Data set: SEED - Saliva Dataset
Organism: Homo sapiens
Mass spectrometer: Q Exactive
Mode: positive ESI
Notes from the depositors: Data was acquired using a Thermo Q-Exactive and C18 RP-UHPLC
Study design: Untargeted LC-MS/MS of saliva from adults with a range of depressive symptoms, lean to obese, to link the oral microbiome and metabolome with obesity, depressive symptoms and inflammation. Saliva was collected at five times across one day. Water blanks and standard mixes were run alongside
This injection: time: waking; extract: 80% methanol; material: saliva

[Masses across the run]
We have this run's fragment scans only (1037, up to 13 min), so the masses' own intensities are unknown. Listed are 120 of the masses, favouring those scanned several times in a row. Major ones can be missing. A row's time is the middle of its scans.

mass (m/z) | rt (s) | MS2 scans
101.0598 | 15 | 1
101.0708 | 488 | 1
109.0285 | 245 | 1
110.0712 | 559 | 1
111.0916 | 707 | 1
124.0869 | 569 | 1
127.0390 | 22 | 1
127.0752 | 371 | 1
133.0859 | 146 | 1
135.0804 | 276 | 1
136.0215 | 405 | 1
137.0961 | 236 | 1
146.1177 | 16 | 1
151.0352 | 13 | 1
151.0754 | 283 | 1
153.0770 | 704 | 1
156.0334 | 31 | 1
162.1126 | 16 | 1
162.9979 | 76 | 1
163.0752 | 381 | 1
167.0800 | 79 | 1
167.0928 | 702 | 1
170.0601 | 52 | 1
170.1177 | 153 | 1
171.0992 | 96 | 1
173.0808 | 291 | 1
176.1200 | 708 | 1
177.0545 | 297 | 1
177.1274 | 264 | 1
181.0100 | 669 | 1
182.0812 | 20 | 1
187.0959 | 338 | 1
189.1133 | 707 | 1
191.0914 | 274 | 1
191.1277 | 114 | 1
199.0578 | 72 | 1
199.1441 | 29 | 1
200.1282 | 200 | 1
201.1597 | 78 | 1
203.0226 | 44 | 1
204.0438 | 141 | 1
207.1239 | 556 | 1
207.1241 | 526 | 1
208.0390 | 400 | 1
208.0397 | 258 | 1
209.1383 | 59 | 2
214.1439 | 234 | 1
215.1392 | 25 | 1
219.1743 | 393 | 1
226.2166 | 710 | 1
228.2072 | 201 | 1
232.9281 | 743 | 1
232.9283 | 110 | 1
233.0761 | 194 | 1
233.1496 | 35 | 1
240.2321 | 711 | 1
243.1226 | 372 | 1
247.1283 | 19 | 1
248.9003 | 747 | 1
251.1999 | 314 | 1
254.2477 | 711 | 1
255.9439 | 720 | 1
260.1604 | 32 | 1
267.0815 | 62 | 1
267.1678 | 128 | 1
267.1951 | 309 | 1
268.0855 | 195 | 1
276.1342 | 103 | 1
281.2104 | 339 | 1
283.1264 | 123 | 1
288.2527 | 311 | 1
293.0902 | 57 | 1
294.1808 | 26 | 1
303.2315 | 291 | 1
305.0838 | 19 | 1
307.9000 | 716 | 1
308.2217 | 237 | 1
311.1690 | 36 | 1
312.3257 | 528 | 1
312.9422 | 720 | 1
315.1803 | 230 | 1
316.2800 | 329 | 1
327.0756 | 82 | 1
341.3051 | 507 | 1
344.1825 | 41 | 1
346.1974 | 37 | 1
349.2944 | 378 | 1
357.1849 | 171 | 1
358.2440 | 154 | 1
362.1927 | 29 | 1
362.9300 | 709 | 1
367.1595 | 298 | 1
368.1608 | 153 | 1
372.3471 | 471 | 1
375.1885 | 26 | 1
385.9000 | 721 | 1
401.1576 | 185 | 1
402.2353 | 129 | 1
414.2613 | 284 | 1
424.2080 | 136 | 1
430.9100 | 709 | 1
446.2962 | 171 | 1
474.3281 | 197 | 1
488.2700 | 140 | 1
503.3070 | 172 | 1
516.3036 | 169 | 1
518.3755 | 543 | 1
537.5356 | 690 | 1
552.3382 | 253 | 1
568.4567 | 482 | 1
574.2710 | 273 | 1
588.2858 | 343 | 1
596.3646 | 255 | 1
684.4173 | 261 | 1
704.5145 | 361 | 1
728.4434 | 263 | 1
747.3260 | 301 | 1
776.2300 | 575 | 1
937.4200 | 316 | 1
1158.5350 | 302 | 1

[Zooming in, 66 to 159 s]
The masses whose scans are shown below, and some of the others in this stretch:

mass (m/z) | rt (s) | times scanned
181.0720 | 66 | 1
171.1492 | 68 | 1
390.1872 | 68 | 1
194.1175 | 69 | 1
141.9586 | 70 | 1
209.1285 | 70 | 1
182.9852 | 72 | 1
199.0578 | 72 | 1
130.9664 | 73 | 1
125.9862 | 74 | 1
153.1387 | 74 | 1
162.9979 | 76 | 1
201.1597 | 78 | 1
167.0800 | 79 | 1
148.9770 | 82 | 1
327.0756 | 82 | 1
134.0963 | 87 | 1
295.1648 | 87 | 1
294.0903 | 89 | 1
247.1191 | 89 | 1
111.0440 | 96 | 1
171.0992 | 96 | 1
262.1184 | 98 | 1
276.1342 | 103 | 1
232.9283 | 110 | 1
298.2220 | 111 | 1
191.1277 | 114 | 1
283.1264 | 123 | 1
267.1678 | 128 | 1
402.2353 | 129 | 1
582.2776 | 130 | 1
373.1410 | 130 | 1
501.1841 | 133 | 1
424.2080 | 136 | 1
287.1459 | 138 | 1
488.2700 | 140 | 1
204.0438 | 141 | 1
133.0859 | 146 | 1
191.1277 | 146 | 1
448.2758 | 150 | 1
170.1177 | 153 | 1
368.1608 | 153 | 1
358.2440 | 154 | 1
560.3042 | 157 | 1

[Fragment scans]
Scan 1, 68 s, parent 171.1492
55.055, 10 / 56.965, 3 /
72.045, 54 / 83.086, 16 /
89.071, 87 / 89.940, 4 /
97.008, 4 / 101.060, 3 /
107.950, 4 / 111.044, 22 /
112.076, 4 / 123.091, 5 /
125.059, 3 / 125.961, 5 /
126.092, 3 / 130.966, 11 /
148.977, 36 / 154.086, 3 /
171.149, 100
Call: Tentatively 3-Cyclohexyl-1,1-dimethylurea, CN(C)C(=O)NC1CCCCC1 (C9H18N2O, [M+H]+).
Annotated peaks:
55.055 C4H7+
72.045 C3H6NO+
83.086 C6H11+
89.071 C3H9N2O+
112.076 C6H10NO+
123.091 C7H11N2+
126.092 C7H12NO+
171.149 C9H19N2O+ (precursor)
Possible structures for C9H18N2O [M+H]+ (probability):
3-Cyclohexyl-1,1-dimethylurea, CN(C)C(=O)NC1CCCCC1 (0.57)
none of these (0.43)

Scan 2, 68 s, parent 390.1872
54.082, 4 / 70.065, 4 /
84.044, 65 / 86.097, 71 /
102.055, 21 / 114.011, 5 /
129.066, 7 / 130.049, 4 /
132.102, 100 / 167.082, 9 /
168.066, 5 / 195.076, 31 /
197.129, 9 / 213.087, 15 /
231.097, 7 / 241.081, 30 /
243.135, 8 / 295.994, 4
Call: [M+H]+ of C16H27N3O8; a weak lead is Glu-Glu-Leu, CC(C)CC(NC(=O)C(CCC(=O)O)NC(=O)C(N)CCC(=O)O)C(=O)O or something close to it.
Annotated peaks:
84.044 C4H6NO+
86.097 C5H12N+
102.055 C4H8NO2+
129.066 C5H9N2O2+
130.049 C5H8NO3+
132.102 C6H14NO2+
167.082 C8H11N2O2+
168.066 C8H10NO3+
195.076 C9H11N2O3+
197.129 C10H17N2O2+
213.087 C9H13N2O4+
231.097 C9H15N2O5+
241.081 C10H13N2O5+
243.135 C11H19N2O4+
Possible structures for C16H27N3O8 [M+H]+ (probability):
Glu-Glu-Leu, CC(C)CC(NC(=O)C(CCC(=O)O)NC(=O)C(N)CCC(=O)O)C(=O)O (0.34)
Glu-Glu-Ile, CCC(C)C(NC(=O)C(CCC(=O)O)NC(=O)C(N)CCC(=O)O)C(=O)O (0.10)
none of these (0.56)

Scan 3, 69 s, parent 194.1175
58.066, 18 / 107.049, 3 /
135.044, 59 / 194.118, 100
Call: Tentatively (4-carboxyphenyl)methyl-trimethylazanium, C[N+](C)(C)Cc1ccc(C(=O)O)cc1 (C11H16NO2, [M]+).
Annotated peaks:
58.066 C3H8N+
107.049 C7H7O+
135.044 C8H7O2+
194.118 C11H16NO2+ (precursor)
Possible structures for C11H16NO2 [M]+ (probability):
(4-carboxyphenyl)methyl-trimethylazanium, C[N+](C)(C)Cc1ccc(C(=O)O)cc1 (0.58)
(3-carboxyphenyl)methyl-trimethylazanium, C[N+](C)(C)Cc1cccc(C(=O)O)c1 (0.06)
none of these (0.36)

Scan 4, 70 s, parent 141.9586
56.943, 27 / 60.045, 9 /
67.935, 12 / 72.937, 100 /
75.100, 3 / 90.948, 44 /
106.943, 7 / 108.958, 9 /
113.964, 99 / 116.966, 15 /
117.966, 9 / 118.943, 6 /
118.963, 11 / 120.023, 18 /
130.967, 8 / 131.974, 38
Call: Likely inorganic or metal-containing ion.

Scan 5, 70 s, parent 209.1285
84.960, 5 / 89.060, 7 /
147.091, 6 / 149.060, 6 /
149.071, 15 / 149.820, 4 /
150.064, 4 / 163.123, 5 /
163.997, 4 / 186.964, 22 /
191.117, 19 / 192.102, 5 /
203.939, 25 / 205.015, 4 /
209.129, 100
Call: Ion formula probably C11H17N2O2+.

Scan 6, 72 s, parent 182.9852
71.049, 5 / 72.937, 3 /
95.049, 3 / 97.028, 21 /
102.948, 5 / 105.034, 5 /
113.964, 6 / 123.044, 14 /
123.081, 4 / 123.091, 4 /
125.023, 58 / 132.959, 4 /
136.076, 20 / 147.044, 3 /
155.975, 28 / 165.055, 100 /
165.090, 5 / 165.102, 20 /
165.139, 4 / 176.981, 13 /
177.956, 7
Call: Probably not a sample metabolite as such: iron adduct ion, FeC5H7N2O2+. A better scan would help confirm this.

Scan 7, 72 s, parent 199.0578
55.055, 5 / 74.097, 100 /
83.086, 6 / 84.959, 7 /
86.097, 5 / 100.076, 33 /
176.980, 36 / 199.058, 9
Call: Ion formula probably C7H12NaO5+. Another ion of the same compound would help confirm this. Much of the strong signal is not assigned to this ion.

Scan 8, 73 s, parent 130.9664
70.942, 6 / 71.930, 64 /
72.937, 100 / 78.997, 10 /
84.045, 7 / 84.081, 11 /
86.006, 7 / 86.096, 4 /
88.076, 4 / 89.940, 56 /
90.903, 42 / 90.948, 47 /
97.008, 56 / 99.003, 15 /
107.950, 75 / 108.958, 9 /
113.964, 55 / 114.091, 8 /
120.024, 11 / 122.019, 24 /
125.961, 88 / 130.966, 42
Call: Probably not a sample metabolite as such: iron adduct ion, FeC2H5NO2+.

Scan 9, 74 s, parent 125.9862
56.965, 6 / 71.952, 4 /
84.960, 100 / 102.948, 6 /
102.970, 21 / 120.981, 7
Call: Probably not a sample metabolite as such: calcium adduct ion, CaC3H4NO2+.

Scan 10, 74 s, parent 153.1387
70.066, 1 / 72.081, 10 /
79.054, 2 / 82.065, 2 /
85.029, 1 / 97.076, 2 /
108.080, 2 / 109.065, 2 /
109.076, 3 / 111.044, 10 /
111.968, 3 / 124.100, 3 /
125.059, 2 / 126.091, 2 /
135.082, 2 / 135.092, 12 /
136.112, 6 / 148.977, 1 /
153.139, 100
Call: Ion formula C9H17N2+; adduct and structure open.

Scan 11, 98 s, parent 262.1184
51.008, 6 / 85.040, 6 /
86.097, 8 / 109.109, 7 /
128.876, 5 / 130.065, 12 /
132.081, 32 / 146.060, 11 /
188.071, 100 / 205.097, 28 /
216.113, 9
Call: [M+H]+ of C13H15N3O3; a weak lead is Glycyl-tryptophan, NCC(=O)NC(Cc1c[nH]c2ccccc12)C(=O)O or something close to it.
Annotated peaks:
85.040 C3H5N2O+
86.097 C5H12N+
130.065 C9H8N+
132.081 C9H10N+
146.060 C9H8NO+
188.071 C11H10NO2+
205.097 C11H13N2O2+
216.113 C12H14N3O+

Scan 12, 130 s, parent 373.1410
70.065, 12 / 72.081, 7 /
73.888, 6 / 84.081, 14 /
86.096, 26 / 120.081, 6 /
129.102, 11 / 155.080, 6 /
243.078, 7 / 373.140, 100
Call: Low-mass fragments fit 129.102 C6H13N2O+, 120.081 C8H10N+, 86.096 C5H12N+, 84.081 C5H10N+, 72.081 C4H10N+, 70.065 C4H8N+. Formula candidates: C20H17N6O2+ 0.32.

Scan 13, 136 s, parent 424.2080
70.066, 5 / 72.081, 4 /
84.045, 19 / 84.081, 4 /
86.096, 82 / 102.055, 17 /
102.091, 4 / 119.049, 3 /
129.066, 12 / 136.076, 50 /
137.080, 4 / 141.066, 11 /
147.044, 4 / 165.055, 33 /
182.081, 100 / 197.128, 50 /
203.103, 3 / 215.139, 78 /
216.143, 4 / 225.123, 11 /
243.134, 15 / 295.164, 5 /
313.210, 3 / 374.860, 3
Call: [M+H]+ of C20H29N3O7; a weak lead is Glu-Leu-Tyr, CC(C)CC(NC(=O)C(N)CCC(=O)O)C(=O)NC(Cc1ccc(O)cc1)C(=O)O or something close to it. Class: Polypeptides.
Annotated peaks:
70.066 C4H8N+
84.045 C4H6NO+
84.081 C5H10N+
86.096 C5H12N+
102.055 C4H8NO2+
102.091 C5H12NO+
129.066 C5H9N2O2+
136.076 C8H10NO+
141.066 C6H9N2O2+
165.055 C9H9O3+
182.081 C9H12NO3+
197.128 C10H17N2O2+
215.139 C10H19N2O3+
225.123 C11H17N2O3+
243.134 C11H19N2O4+
Possible structures for C20H29N3O7 [M+H]+ (probability):
Glu-Leu-Tyr, CC(C)CC(NC(=O)C(N)CCC(=O)O)C(=O)NC(Cc1ccc(O)cc1)C(=O)O (0.08)
Glu-Ile-Tyr, CCC(C)C(NC(=O)C(N)CCC(=O)O)C(=O)NC(Cc1ccc(O)cc1)C(=O)O (0.05)
none of these (0.87)

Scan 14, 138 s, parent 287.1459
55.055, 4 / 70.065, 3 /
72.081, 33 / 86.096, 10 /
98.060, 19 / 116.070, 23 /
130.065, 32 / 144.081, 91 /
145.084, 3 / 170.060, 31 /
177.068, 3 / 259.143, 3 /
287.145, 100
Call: Low-mass fragments fit 144.081 C10H10N+, 130.065 C9H8N+, 116.070 C5H10NO2+, 98.060 C5H8NO+, 86.096 C5H12N+, 72.081 C4H10N+.

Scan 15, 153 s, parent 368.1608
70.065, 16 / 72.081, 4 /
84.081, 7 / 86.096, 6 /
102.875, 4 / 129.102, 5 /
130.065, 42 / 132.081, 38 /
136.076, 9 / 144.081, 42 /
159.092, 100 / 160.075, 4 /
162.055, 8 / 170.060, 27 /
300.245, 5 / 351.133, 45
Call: Likely Tryptophyltyrosine, NC(Cc1c[nH]c2ccccc12)C(=O)NC(Cc1ccc(O)cc1)C(=O)O or a close isomer (C20H21N3O4, [M+H]+).
Annotated peaks:
70.065 C4H8N+
72.081 C4H10N+
84.081 C5H10N+
86.096 C5H12N+
129.102 C6H13N2O+
130.065 C9H8N+
132.081 C9H10N+
136.076 C8H10NO+
144.081 C10H10N+
159.092 C10H11N2+
160.075 C10H10NO+
162.055 C9H8NO2+
170.060 C11H8NO+
351.133 C20H19N2O4+

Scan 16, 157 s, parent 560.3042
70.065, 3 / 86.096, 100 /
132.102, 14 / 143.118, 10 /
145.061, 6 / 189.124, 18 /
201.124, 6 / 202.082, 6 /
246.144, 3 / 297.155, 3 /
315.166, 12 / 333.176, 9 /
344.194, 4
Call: Low-mass fragments fit 145.061 C5H9N2O3+, 143.118 C7H15N2O+, 132.102 C6H14NO2+, 86.096 C5H12N+.

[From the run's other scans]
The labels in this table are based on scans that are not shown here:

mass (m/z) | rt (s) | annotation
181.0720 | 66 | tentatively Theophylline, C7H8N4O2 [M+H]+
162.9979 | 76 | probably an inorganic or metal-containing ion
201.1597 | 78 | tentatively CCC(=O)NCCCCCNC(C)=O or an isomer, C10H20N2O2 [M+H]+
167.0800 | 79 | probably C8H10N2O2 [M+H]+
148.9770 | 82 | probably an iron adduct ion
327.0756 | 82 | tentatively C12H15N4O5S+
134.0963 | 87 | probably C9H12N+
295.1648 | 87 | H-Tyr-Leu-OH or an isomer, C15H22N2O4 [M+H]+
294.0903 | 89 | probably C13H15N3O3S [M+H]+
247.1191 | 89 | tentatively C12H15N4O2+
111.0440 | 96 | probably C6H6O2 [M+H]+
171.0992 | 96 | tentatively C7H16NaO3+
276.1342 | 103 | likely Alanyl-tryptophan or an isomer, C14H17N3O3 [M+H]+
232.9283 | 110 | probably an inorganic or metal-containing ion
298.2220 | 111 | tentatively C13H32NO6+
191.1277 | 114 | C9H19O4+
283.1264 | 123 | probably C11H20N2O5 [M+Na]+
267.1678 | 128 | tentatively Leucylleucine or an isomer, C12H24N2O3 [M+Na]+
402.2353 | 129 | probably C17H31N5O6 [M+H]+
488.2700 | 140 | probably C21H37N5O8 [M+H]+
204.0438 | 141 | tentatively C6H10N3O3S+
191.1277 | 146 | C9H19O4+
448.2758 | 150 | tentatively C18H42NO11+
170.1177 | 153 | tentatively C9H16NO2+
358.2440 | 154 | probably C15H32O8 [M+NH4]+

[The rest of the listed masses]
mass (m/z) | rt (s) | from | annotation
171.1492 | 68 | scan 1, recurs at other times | tentatively 3-Cyclohexyl-1,1-dimethylurea, C9H18N2O [M+H]+ (perhaps background, or a peak's tail)
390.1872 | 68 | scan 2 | tentatively Glu-Glu-Leu or an isomer, C16H27N3O8 [M+H]+
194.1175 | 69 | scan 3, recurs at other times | tentatively (4-carboxyphenyl)methyl-trimethylazanium, C11H16NO2 [M]+, usually a lab contaminant (perhaps background, or a peak's tail)
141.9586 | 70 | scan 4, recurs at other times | probably an inorganic or metal-containing ion (perhaps background, or a peak's tail)
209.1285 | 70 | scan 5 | tentatively C11H17N2O2+
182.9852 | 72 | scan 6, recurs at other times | probably an iron adduct ion (perhaps background, or a peak's tail)
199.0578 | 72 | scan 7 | tentatively C7H12NaO5+ (the spectrum may be mixed)
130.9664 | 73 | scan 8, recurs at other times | probably an iron adduct ion (perhaps background, or a peak's tail)
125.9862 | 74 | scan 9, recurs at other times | probably a calcium adduct ion (perhaps background, or a peak's tail)
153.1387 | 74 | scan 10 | probably C9H17N2+
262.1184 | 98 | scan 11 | tentatively Glycyl-tryptophan or an isomer, C13H15N3O3 [M+H]+
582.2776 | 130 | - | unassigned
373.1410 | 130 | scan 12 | unassigned
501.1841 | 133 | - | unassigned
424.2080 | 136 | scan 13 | tentatively Glu-Leu-Tyr or an isomer, C20H29N3O7 [M+H]+
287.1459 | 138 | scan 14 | unassigned
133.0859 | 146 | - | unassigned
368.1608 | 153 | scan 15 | likely Tryptophyltyrosine or an isomer, C20H21N3O4 [M+H]+
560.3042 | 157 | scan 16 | unassigned